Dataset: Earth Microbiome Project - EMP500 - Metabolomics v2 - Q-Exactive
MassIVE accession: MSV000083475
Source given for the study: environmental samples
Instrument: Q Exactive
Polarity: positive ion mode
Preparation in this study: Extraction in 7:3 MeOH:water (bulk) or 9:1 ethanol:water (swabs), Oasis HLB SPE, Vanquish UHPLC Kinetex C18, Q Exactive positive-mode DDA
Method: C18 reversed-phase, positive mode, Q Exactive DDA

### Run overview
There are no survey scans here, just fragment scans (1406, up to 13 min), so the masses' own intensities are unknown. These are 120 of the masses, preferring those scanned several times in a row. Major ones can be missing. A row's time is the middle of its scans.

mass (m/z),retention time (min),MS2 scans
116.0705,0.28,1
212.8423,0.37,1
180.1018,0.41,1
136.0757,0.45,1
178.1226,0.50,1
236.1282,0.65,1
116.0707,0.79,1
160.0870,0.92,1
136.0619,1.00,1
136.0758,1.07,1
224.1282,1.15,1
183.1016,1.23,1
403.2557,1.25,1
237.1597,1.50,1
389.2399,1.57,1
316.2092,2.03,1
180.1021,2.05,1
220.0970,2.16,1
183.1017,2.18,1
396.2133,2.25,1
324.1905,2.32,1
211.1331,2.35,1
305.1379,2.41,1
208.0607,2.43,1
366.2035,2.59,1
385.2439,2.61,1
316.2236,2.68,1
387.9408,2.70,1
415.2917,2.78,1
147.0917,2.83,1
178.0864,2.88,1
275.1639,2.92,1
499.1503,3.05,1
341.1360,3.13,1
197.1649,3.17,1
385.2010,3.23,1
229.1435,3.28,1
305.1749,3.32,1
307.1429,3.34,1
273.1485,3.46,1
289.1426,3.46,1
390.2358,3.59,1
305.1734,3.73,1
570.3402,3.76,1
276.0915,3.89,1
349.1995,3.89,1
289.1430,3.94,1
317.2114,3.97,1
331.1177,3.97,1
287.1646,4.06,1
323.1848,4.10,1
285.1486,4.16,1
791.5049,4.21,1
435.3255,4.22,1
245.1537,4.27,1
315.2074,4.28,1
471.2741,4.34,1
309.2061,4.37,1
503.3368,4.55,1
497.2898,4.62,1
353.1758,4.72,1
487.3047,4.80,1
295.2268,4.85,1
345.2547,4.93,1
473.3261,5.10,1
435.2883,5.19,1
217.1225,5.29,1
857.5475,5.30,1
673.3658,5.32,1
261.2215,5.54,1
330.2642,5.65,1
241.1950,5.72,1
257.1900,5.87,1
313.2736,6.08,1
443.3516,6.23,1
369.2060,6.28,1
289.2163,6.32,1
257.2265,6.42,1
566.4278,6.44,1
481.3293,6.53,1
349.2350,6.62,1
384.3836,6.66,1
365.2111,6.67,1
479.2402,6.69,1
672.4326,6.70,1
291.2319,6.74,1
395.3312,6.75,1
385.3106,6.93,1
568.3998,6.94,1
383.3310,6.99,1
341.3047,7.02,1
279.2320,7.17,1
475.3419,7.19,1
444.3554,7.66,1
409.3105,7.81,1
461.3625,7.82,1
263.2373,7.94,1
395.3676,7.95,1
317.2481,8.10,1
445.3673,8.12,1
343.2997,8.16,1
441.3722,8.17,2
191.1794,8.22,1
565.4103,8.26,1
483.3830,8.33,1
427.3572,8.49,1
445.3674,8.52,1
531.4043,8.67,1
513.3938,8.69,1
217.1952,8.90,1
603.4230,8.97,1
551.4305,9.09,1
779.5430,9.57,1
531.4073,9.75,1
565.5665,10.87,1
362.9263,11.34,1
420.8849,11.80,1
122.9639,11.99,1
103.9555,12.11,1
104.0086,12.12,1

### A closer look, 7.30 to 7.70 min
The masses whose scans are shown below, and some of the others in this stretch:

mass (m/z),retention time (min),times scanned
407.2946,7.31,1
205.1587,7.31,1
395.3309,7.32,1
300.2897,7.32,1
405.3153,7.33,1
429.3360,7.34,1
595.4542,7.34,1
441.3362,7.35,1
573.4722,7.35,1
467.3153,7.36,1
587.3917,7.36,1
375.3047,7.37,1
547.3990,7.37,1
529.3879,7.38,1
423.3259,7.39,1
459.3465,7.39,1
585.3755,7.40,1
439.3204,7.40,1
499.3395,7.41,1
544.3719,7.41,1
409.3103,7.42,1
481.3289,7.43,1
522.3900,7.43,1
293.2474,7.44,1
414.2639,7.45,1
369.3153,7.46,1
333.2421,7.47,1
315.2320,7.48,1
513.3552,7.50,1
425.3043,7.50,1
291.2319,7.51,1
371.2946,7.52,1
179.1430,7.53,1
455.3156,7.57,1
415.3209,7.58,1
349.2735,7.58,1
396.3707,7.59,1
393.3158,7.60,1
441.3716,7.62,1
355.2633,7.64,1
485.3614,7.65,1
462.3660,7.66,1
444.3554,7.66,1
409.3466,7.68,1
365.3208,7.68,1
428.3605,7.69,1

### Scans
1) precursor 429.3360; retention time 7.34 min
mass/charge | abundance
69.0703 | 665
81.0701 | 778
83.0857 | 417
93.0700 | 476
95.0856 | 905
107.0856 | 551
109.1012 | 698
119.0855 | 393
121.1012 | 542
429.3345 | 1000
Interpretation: The ion is C28H45O3+. (p = 1.00).
Chance of each structure for C28H44O3 [M+H]+:
  Ergosterol peroxide, CC(C)C(C)C=CC(C)C1CCC2C1(C)CCC1C23C=CC2(CC(O)CCC12C)OO3: 33%
  other: 67%
Peak assignments:
  m/z 69.0703 C5H9+
  m/z 81.0701 C6H9+
  m/z 83.0857 C6H11+
  m/z 93.0700 C7H9+
  m/z 95.0856 C7H11+
  m/z 107.0856 C8H11+
  m/z 109.1012 C8H13+
  m/z 119.0855 C9H11+
  m/z 429.3345 C28H45O3+ (precursor)

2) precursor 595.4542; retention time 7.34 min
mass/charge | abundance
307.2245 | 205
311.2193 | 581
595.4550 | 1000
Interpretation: C33H64NaO7+; most likely C33H64O7 as [M+Na]+. No structure assigned. Another ion of the same compound would help confirm this. (p = 0.72).
Peak assignments:
  m/z 307.2245 C17H32NaO3+
  m/z 311.2193 C16H32NaO4+
  m/z 595.4550 C33H64NaO7+ (precursor)

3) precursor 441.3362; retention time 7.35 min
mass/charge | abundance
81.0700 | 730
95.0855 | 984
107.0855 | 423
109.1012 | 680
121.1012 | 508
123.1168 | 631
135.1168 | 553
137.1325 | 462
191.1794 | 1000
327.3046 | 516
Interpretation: The ion is C29H45O3+. (p = 1.00).
Peak assignments:
  m/z 81.0700 C6H9+
  m/z 95.0855 C7H11+
  m/z 107.0855 C8H11+
  m/z 109.1012 C8H13+
  m/z 137.1325 C10H17+
  m/z 191.1794 C14H23+
  m/z 327.3046 C24H39+

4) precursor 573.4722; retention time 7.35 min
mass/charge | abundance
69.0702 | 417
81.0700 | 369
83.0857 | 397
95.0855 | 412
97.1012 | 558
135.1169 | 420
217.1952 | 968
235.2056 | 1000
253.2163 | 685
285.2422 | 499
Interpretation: Elutes with scan 2, and together they fit one molecule, C33H64O7, as [M+Na]+ there and [M+H]+ here. The ion is then C33H65O7+.
Peak assignments:
  m/z 69.0702 C5H9+
  m/z 81.0700 C6H9+
  m/z 83.0857 C6H11+
  m/z 95.0855 C7H11+
  m/z 97.1012 C7H13+
  m/z 217.1952 C16H25+
  m/z 235.2056 C16H27O+
  m/z 253.2163 C16H29O2+
  m/z 285.2422 C17H33O3+

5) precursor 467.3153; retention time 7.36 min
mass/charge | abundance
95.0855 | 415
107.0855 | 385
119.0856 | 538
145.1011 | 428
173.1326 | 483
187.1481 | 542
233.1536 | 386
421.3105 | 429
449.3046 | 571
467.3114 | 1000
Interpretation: Level 3: related to the [M+H-H2O]+ ion of Asiatic Acid, CC1CCC2(C(=O)O)CCC3(C)C(=CCC4C5(C)CC(O)C(O)C(C)(CO)C5CCC43C)C2C1C, with -H4 (-4.0313 Da). That gives C30H43O4+. The formula is firmer than the structure.
Peak assignments:
  m/z 95.0855 C7H11+
  m/z 107.0855 C8H11+
  m/z 119.0856 C9H11+
  m/z 187.1481 C14H19+
  m/z 421.3105 C29H41O2+ (CH2O2 lost)
  m/z 449.3046 C30H41O3+ (H2O lost)
  m/z 467.3114 C30H43O4+ (precursor)

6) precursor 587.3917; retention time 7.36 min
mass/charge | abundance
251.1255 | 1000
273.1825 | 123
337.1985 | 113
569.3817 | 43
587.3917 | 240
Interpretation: Ranked ion formulas (unconfirmed): C33H56NaO7+, score 0.81. If right, neutral C33H56O7, [M+Na]+. Assuming C33H56NaO7+: fragments: 569.3817 C33H54NaO6+, 337.1985 C17H30NaO5+, 273.1825 C16H26NaO2+, 251.1255 C12H20NaO4+. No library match.

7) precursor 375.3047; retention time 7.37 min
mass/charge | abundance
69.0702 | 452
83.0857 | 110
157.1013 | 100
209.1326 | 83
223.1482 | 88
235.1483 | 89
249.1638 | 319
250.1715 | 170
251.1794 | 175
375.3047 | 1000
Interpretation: The ion is C28H39+. (p = 1.00).
Peak assignments:
  m/z 69.0702 C5H9+
  m/z 83.0857 C6H11+
  m/z 157.1013 C12H13+
  m/z 209.1326 C16H17+
  m/z 223.1482 C17H19+
  m/z 235.1483 C18H19+
  m/z 249.1638 C19H21+
  m/z 250.1715 C19H22+•
  m/z 251.1794 C19H23+
  m/z 375.3047 C28H39+ (precursor)

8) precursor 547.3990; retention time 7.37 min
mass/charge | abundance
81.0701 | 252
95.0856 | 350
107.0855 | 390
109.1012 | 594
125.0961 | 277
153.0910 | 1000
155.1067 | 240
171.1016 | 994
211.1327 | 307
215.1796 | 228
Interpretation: The ion is C33H55O6+. (p = 0.99).
Peak assignments:
  m/z 81.0701 C6H9+
  m/z 95.0856 C7H11+
  m/z 107.0855 C8H11+
  m/z 109.1012 C8H13+
  m/z 125.0961 C8H13O+
  m/z 153.0910 C9H13O2+
  m/z 155.1067 C9H15O2+
  m/z 171.1016 C9H15O3+
  m/z 211.1327 C12H19O3+
  m/z 215.1796 C16H23+

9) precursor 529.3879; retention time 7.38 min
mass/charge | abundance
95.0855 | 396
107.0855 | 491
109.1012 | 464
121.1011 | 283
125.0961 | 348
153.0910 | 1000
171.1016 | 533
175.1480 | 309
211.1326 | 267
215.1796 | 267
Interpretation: Best ion formula, uncertain: C33H53O5+. (p = 0.79).
Peak assignments:
  m/z 95.0855 C7H11+
  m/z 107.0855 C8H11+
  m/z 109.1012 C8H13+
  m/z 125.0961 C8H13O+
  m/z 153.0910 C9H13O2+
  m/z 171.1016 C9H15O3+
  m/z 175.1480 C13H19+
  m/z 211.1326 C12H19O3+
  m/z 215.1796 C16H23+

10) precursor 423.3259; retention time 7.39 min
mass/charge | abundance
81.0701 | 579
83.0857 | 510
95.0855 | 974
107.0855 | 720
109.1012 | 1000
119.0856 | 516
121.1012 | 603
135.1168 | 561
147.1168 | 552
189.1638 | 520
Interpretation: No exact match. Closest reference: Katonic acid methyl ester, COC(=O)C1(C)CCC2(C)CCC3(C)C(=CCC4C5(C)CCC(O)C(C)(C)C5CCC43C)C2C1 ([M+H-H2O]+ 453.3727), shifted by -30.0470 (-C2H6). That gives C29H43O2+. Treat the relationship as a lead only.
Peak assignments:
  m/z 81.0701 C6H9+
  m/z 83.0857 C6H11+
  m/z 95.0855 C7H11+
  m/z 107.0855 C8H11+
  m/z 109.1012 C8H13+
  m/z 119.0856 C9H11+
  m/z 189.1638 C14H21+

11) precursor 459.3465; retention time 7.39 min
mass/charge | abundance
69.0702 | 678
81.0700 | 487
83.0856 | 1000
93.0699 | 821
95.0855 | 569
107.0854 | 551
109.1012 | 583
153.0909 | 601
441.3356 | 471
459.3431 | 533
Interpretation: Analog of Ergosterol peroxide (CC(C)C(C)C=CC(C)C1CCC2C1(C)CCC1C23C=CC2(CC(O)CCC12C)OO3); mass difference +30.0106, +CH2O. So [M+H]+ of C29H46O4. Treat the relationship as a lead only.
Peak assignments:
  m/z 69.0702 C5H9+
  m/z 81.0700 C6H9+
  m/z 83.0856 C6H11+
  m/z 93.0699 C7H9+
  m/z 95.0855 C7H11+
  m/z 107.0854 C8H11+
  m/z 109.1012 C8H13+
  m/z 441.3356 C29H45O3+ (H2O lost)
  m/z 459.3431 C29H47O4+ (precursor)

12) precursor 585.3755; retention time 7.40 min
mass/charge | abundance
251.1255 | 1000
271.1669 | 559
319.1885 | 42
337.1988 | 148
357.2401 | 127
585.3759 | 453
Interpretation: Ranked ion formulas (unconfirmed): C33H54NaO7+, score 0.35. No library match.

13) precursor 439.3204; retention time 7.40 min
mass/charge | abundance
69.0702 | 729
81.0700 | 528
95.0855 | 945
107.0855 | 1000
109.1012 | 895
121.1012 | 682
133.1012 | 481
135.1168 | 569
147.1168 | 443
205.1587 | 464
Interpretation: The ion is C29H43O3+. (p = 0.99).
Peak assignments:
  m/z 69.0702 C5H9+
  m/z 81.0700 C6H9+
  m/z 95.0855 C7H11+
  m/z 107.0855 C8H11+
  m/z 109.1012 C8H13+
  m/z 205.1587 C14H21O+

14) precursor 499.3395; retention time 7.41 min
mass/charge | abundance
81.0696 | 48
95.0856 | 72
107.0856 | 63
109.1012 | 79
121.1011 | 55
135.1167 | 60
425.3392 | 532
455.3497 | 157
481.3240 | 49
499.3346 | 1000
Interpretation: Neutral losses: CO2 to 455.3497, C2H2O3 to 425.3392. Small ions: 109.1012 C8H13+, 107.0856 C8H11+, 95.0856 C7H11+, 81.0696 C6H9+. Ranked ion formulas (unconfirmed): C24H52O8P+, score 0.38. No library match.

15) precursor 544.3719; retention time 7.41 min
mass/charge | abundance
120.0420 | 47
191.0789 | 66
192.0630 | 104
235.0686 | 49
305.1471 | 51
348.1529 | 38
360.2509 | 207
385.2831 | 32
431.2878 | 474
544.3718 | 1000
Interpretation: Best ion formula, uncertain: C29H51N3NaO5+. (p = 0.71).
Peak assignments:
  m/z 120.0420 C5H7NNaO+
  m/z 191.0789 C8H12N2NaO2+
  m/z 192.0630 C8H11NNaO3+
  m/z 235.0686 C9H12N2NaO4+
  m/z 305.1471 C14H22N2NaO4+
  m/z 348.1529 C15H23N3NaO5+
  m/z 360.2509 C20H35NNaO3+
  m/z 385.2831 C22H38N2NaO2+
  m/z 431.2878 C23H40N2NaO4+
  m/z 544.3718 C29H51N3NaO5+ (precursor)

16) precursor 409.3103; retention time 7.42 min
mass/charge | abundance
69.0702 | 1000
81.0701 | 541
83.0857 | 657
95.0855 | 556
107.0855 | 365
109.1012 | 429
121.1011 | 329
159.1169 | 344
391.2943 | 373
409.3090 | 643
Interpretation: The ion is C28H41O2+. (p = 1.00).
Peak assignments:
  m/z 69.0702 C5H9+
  m/z 81.0701 C6H9+
  m/z 83.0857 C6H11+
  m/z 95.0855 C7H11+
  m/z 107.0855 C8H11+
  m/z 109.1012 C8H13+
  m/z 409.3090 C28H41O2+ (precursor)

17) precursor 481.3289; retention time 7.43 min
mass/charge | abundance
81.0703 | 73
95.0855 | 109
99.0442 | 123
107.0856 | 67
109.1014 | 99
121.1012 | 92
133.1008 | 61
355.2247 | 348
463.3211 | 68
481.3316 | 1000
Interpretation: Comes out with scan 11, and together they fit one molecule, C29H46O4, as [M+H]+ there and [M+Na]+ here. That would make the ion C29H46NaO4+.
Peak assignments:
  m/z 81.0703 C6H9+
  m/z 95.0855 C7H11+
  m/z 99.0442 C5H7O2+
  m/z 107.0856 C8H11+
  m/z 109.1014 C8H13+
  m/z 355.2247 C21H32NaO3+
  m/z 481.3316 C29H46NaO4+ (precursor)

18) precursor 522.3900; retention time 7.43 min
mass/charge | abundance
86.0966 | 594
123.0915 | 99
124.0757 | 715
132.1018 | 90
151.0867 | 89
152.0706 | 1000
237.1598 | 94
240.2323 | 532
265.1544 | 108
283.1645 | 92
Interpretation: Best ion formula, uncertain: C29H52N3O5+. (p = 0.55).
Peak assignments:
  m/z 86.0966 C5H12N+
  m/z 123.0915 C7H11N2+
  m/z 124.0757 C7H10NO+
  m/z 132.1018 C6H14NO2+
  m/z 151.0867 C8H11N2O+
  m/z 152.0706 C8H10NO2+
  m/z 237.1598 C13H21N2O2+
  m/z 240.2323 C15H30NO+
  m/z 265.1544 C14H21N2O3+
  m/z 283.1645 C14H23N2O4+

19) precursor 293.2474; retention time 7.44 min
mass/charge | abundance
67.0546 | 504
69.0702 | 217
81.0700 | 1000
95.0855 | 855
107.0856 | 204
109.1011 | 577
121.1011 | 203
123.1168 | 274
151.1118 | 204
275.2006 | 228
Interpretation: Tentatively the lipid FA 18:3 methyl ester (C19H32O2, [M+H]+). (p = 0.58).
Peak assignments:
  m/z 67.0546 C5H7+
  m/z 69.0702 C5H9+
  m/z 81.0700 C6H9+
  m/z 95.0855 C7H11+
  m/z 107.0856 C8H11+
  m/z 109.1011 C8H13+
  m/z 151.1118 C10H15O+

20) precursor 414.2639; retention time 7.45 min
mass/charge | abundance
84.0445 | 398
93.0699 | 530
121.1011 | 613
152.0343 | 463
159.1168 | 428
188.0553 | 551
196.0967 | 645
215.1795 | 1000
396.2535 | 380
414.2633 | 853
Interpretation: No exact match. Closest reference: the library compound, CC=CC1C(C)=CC2CCC(C)CC2C1(C)C(=O)c1c(O)c(CO)n(C)c1O ([M+H]+ 388.2482), shifted by +26.0157 (+C2H2). Formula C25H35NO4, [M+H]+. Likely change: C2H2 more (two carbons and a double bond). The scaffold is a hypothesis.
Peak assignments:
  m/z 84.0445 C4H6NO+
  m/z 93.0699 C7H9+
  m/z 152.0343 C7H6NO3+
  m/z 196.0967 C10H14NO3+
  m/z 215.1795 C16H23+
  m/z 396.2535 C25H34NO3+ (H2O lost)
  m/z 414.2633 C25H36NO4+ (precursor)

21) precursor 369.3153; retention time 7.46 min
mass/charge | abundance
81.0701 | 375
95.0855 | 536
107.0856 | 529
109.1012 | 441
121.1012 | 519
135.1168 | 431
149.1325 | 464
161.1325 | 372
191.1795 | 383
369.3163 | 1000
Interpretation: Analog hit: 24(S)-hydroxycholesterol | CC(C)C(O)CCC(C)C1CCC2C3CC=C4CC(O)CCC4(C)C3CCC12C | [M+H-H2O]+ | delta -16.0313 | -CH4. That gives C26H41O+.
Peak assignments:
  m/z 81.0701 C6H9+
  m/z 95.0855 C7H11+
  m/z 107.0856 C8H11+
  m/z 109.1012 C8H13+
  m/z 149.1325 C11H17+
  m/z 191.1795 C14H23+
  m/z 369.3163 C26H41O+ (precursor)

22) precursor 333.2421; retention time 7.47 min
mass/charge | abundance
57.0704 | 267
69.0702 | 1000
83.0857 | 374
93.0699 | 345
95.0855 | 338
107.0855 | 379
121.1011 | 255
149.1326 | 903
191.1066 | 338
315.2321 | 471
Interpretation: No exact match. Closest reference: FA 18:4 ([M+H]+ 277.2162), shifted by +56.0262 (+C3H4O). That gives C21H32O3 ([M+H]+). The link is tentative.
Peak assignments:
  m/z 57.0704 C4H9+
  m/z 69.0702 C5H9+
  m/z 83.0857 C6H11+
  m/z 93.0699 C7H9+
  m/z 95.0855 C7H11+
  m/z 107.0855 C8H11+
  m/z 149.1326 C11H17+
  m/z 191.1066 C12H15O2+
  m/z 315.2321 C21H31O2+ (H2O lost)

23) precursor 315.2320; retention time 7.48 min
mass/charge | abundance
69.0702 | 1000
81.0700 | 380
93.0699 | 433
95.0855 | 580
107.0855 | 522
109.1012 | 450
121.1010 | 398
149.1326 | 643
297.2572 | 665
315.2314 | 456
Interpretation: Appears at about the same time as scan 22, and together they fit one molecule, C21H32O3, as [M+H]+ there and [M+H-H2O]+ here. The ion is then C21H31O2+.
Peak assignments:
  m/z 69.0702 C5H9+
  m/z 81.0700 C6H9+
  m/z 93.0699 C7H9+
  m/z 95.0855 C7H11+
  m/z 107.0855 C8H11+
  m/z 109.1012 C8H13+
  m/z 149.1326 C11H17+
  m/z 315.2314 C21H31O2+ (precursor)

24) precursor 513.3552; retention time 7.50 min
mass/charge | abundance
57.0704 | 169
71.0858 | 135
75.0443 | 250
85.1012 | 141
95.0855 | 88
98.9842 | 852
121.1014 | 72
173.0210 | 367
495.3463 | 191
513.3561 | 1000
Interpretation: Tentatively the lipid LPG O-19:0 (C25H53O8P, [M+H]+). (p = 0.67).
Peak assignments:
  m/z 57.0704 C4H9+
  m/z 71.0858 C5H11+
  m/z 75.0443 C3H7O2+
  m/z 85.1012 C6H13+
  m/z 95.0855 C7H11+
  m/z 98.9842 H4O4P+
  m/z 173.0210 C3H10O6P+
  m/z 495.3463 C25H52O7P+ (H2O lost)
  m/z 513.3561 C25H54O8P+ (precursor)

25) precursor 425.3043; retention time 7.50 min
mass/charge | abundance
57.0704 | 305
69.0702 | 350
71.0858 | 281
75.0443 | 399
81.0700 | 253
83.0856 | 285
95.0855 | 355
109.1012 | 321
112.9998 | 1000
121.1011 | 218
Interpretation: Best ion formula, uncertain: C28H41O3+. A better scan would help confirm this. (p = 0.68).
Peak assignments:
  m/z 57.0704 C4H9+
  m/z 69.0702 C5H9+
  m/z 71.0858 C5H11+
  m/z 75.0443 C3H7O2+
  m/z 81.0700 C6H9+
  m/z 83.0856 C6H11+
  m/z 95.0855 C7H11+
  m/z 109.1012 C8H13+

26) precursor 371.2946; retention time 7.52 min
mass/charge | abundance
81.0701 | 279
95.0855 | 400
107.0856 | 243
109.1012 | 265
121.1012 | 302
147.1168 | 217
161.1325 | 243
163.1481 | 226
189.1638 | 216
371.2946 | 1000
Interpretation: The ion is C25H39O2+. (p = 0.99).
Peak assignments:
  m/z 81.0701 C6H9+
  m/z 95.0855 C7H11+
  m/z 107.0856 C8H11+
  m/z 109.1012 C8H13+
  m/z 163.1481 C12H19+
  m/z 189.1638 C14H21+
  m/z 371.2946 C25H39O2+ (precursor)

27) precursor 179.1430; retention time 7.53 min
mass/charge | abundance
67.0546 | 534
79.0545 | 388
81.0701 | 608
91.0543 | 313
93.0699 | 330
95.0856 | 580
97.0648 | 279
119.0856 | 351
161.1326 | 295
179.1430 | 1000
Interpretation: The ion is C12H19O+. (p = 1.00).
Peak assignments:
  m/z 67.0546 C5H7+
  m/z 79.0545 C6H7+
  m/z 81.0701 C6H9+ (C6H10O lost)
  m/z 91.0543 C7H7+ (C5H12O lost)
  m/z 93.0699 C7H9+ (C5H10O lost)
  m/z 95.0856 C7H11+ (C5H8O lost)
  m/z 97.0648 C6H9O+ (C6H10 lost)
  m/z 119.0856 C9H11+ (C3H8O lost)
  m/z 179.1430 C12H19O+ (precursor)

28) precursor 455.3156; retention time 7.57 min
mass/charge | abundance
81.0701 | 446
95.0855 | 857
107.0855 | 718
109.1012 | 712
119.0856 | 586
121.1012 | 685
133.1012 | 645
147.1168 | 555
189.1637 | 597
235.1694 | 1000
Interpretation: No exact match. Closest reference: Enoxolone, CC1(C(=O)O)CCC2(C)CCC3(C)C(=C2C1)CC(=O)C1C2(C)CCC(O)C(C)(C)C2CCC13C ([M+H]+ 471.3469), shifted by -16.0313 (-CH4). That gives C29H42O4 ([M+H]+). The formula is firmer than the structure.
Peak assignments:
  m/z 81.0701 C6H9+
  m/z 95.0855 C7H11+
  m/z 107.0855 C8H11+
  m/z 109.1012 C8H13+
  m/z 119.0856 C9H11+
  m/z 189.1637 C14H21+
  m/z 235.1694 C15H23O2+

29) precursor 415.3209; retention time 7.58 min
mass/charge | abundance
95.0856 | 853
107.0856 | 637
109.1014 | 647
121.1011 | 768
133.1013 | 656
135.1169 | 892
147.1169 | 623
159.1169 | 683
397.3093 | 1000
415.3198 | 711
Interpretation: Level 3: related to the [M+H-2H2O]+ ion of Obeticholic acid, CCC1C(O)C2C3CCC(C(C)CCC(=O)O)C3(C)CCC2C2(C)CCC(O)CC12, with +CH2O (+30.0106 Da). Ion formula C27H43O3+. The formula is firmer than the structure.
Peak assignments:
  m/z 95.0856 C7H11+
  m/z 107.0856 C8H11+
  m/z 109.1014 C8H13+
  m/z 415.3198 C27H43O3+ (precursor)

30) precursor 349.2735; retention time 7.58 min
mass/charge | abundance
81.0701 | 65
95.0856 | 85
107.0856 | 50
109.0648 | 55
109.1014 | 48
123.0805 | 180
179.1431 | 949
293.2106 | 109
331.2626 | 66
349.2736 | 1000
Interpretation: Tentatively 12,15-Epoxy-13,14-dimethyleicosa-10,12,14-trienoic acid, CCCCCc1oc(C=CCCCCCCCCC(=O)O)c(C)c1C or a related isomer (C22H36O3, [M+H]+). (p = 0.54).
Peak assignments:
  m/z 81.0701 C6H9+
  m/z 95.0856 C7H11+
  m/z 107.0856 C8H11+
  m/z 109.0648 C7H9O+
  m/z 109.1014 C8H13+
  m/z 123.0805 C8H11O+
  m/z 179.1431 C12H19O+
  m/z 293.2106 C18H29O3+ (C4H8 lost)
  m/z 331.2626 C22H35O2+ (H2O lost)
  m/z 349.2736 C22H37O3+ (precursor)

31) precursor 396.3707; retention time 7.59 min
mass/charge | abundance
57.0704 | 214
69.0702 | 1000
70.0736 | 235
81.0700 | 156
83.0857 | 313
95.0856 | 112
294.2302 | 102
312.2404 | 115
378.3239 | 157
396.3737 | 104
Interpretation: Best ion formula, uncertain: C29H47+. The selected precursor is its M+1 isotope peak. (p = 0.69)

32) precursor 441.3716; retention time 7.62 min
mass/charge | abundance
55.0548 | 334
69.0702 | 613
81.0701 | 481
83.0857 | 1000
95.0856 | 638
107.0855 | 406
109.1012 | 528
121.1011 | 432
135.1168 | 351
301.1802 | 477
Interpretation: The ion is C30H49O2+. (p = 1.00).
Chance of each structure for C30H48O2 [M+H]+:
  allobetulone, CC1(C)CCC23CCC4(C)C(CCC5C6(C)CCC(=O)C(C)(C)C6CCC54C)C2C1OC3: 8%
  Betulinaldehyde, C=C(C)C1CCC2(C=O)CCC3(C)C(CCC4C5(C)CCC(O)C(C)(C)C5CCC43C)C12: 4%
  CC1(C)CCC23CCC4(C)C(CCC5C6(C)C(=O)CCC(C)(C)C6CCC54C)C2C1OC3: 4%
  C=C(C=O)C1CCC2(C)CCC3(C)C(CCC4C5(C)CCC(O)C(C)(C)C5CCC43C)C12: 3%
  other: 81%
Peak assignments:
  m/z 55.0548 C4H7+
  m/z 69.0702 C5H9+
  m/z 81.0701 C6H9+
  m/z 83.0857 C6H11+
  m/z 95.0856 C7H11+
  m/z 107.0855 C8H11+
  m/z 109.1012 C8H13+

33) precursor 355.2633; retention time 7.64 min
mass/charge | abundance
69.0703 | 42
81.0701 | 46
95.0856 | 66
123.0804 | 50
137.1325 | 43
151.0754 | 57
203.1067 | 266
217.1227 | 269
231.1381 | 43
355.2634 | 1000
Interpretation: The ion is C24H35O2+. (p = 0.99).
Peak assignments:
  m/z 69.0703 C5H9+
  m/z 81.0701 C6H9+
  m/z 95.0856 C7H11+
  m/z 123.0804 C8H11O+
  m/z 137.1325 C10H17+
  m/z 151.0754 C9H11O2+
  m/z 203.1067 C13H15O2+
  m/z 217.1227 C14H17O2+
  m/z 231.1381 C15H19O2+
  m/z 355.2634 C24H35O2+ (precursor)

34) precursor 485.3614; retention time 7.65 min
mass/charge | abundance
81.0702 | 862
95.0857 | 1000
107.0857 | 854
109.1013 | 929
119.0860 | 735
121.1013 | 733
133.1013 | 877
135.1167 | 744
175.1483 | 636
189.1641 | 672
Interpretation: Level 3: C31H48O4 | [M+H]+ | COC(=O)C1(C)CCC2(C)CCC3(C)C(=C2C1)CC(=O)C1C2(C)CCC(O)C(C)(C)C2CCC13C or isomer The spectrum does not separate it from Methyl glycyrrhetinate (COC(=O)C1(C)CCC2(C)CCC3(C)C(=CC(=O)C4C5(C)CCC(O)C(C)(C)C5CCC43C)C2C1).
Peak assignments:
  m/z 81.0702 C6H9+
  m/z 95.0857 C7H11+
  m/z 107.0857 C8H11+
  m/z 109.1013 C8H13+
  m/z 119.0860 C9H11+
  m/z 175.1483 C13H19+
  m/z 189.1641 C14H21+

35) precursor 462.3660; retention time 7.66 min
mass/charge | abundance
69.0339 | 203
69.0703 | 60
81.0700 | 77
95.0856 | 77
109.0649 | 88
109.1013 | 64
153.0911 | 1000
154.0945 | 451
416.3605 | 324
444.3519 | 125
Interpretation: Best ion formula, uncertain: C29H49O4+. The selected precursor is its M+1 isotope peak. (p = 0.79)

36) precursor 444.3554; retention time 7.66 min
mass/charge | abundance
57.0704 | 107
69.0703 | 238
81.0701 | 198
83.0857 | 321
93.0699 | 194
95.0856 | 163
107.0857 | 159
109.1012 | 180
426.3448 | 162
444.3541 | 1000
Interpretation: The ion is C29H47O3+. The selected precursor is its M+1 isotope peak. (p = 0.97)

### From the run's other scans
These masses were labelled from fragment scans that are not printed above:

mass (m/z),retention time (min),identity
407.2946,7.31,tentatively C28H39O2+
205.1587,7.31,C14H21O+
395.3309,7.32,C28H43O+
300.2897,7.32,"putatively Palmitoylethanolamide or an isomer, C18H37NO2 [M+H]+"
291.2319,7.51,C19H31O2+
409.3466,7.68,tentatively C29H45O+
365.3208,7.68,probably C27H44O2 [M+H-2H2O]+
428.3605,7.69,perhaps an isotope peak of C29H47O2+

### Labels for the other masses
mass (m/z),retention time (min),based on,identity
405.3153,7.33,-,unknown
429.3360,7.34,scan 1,C28H45O3+
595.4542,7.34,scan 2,probably C33H64O7 [M+Na]+
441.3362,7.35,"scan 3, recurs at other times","C29H45O3+ (perhaps background, or a peak's tail)"
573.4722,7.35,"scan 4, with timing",probably [M+H]+ of the molecule that gives 595.4542 (C33H64O7)
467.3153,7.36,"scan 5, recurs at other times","C30H43O4+ (perhaps background, or a peak's tail)"
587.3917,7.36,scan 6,unknown
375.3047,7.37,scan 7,C28H39+
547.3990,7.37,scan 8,C33H55O6+
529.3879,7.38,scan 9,tentatively C33H53O5+
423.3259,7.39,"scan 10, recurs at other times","C29H43O2+ (perhaps background, or a peak's tail)"
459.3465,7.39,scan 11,probably C29H46O4 [M+H]+
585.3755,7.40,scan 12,unknown
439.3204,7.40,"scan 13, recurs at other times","C29H43O3+ (perhaps background, or a peak's tail)"
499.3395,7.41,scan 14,unknown
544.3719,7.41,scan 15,tentatively C29H51N3NaO5+
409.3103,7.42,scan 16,C28H41O2+
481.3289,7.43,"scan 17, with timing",probably [M+Na]+ of the molecule that gives 459.3465 (C29H46O4)
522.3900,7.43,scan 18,tentatively C29H52N3O5+
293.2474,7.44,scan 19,"tentatively FA 18:3 methyl ester, C19H32O2 [M+H]+"
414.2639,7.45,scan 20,probably C25H35NO4 [M+H]+
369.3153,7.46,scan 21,C26H41O+
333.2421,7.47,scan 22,probably C21H32O3 [M+H]+
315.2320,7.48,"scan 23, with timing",probably [M+H-H2O]+ of the molecule that gives 333.2421 (C21H32O3)
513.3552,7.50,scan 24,"tentatively LPG O-19:0, C25H53O8P [M+H]+"
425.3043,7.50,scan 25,tentatively C28H41O3+
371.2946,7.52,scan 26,C25H39O2+
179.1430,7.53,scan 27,C12H19O+
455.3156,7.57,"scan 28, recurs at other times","probably C29H42O4 [M+H]+ (perhaps background, or a peak's tail)"
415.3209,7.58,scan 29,C27H43O3+
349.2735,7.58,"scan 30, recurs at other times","tentatively 12,15-Epoxy-13,14-dimethyleicosa-10,12,14-trienoic acid or an isomer, C22H36O3 [M+H]+ (perhaps background, or a peak's tail)"
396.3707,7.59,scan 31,perhaps an isotope peak of C29H47+
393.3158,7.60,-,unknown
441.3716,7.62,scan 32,C30H49O2+
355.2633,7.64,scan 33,C24H35O2+
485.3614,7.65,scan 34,"tentatively COC(=O)C1(C)CCC2(C)CCC3(C)C(=C2C1)CC(=O)C1C2(C)CCC(O)C(C)(C)C2CCC13C or an isomer, C31H48O4 [M+H]+"
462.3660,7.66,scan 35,perhaps an isotope peak of C29H49O4+
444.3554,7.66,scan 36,perhaps an isotope peak of C29H47O3+

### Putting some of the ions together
- At 7.34 min, 2 masses probably come from one molecule, C33H64O7: 595.4542 [M+Na]+ and 573.4722 [M+H]+.
- At 7.39 min, 2 masses probably come from one molecule, C29H46O4: 459.3465 [M+H]+ and 481.3289 [M+Na]+.
- At 7.47 min, 2 masses probably come from one molecule, C21H32O3: 333.2421 [M+H]+ and 315.2320 [M+H-H2O]+.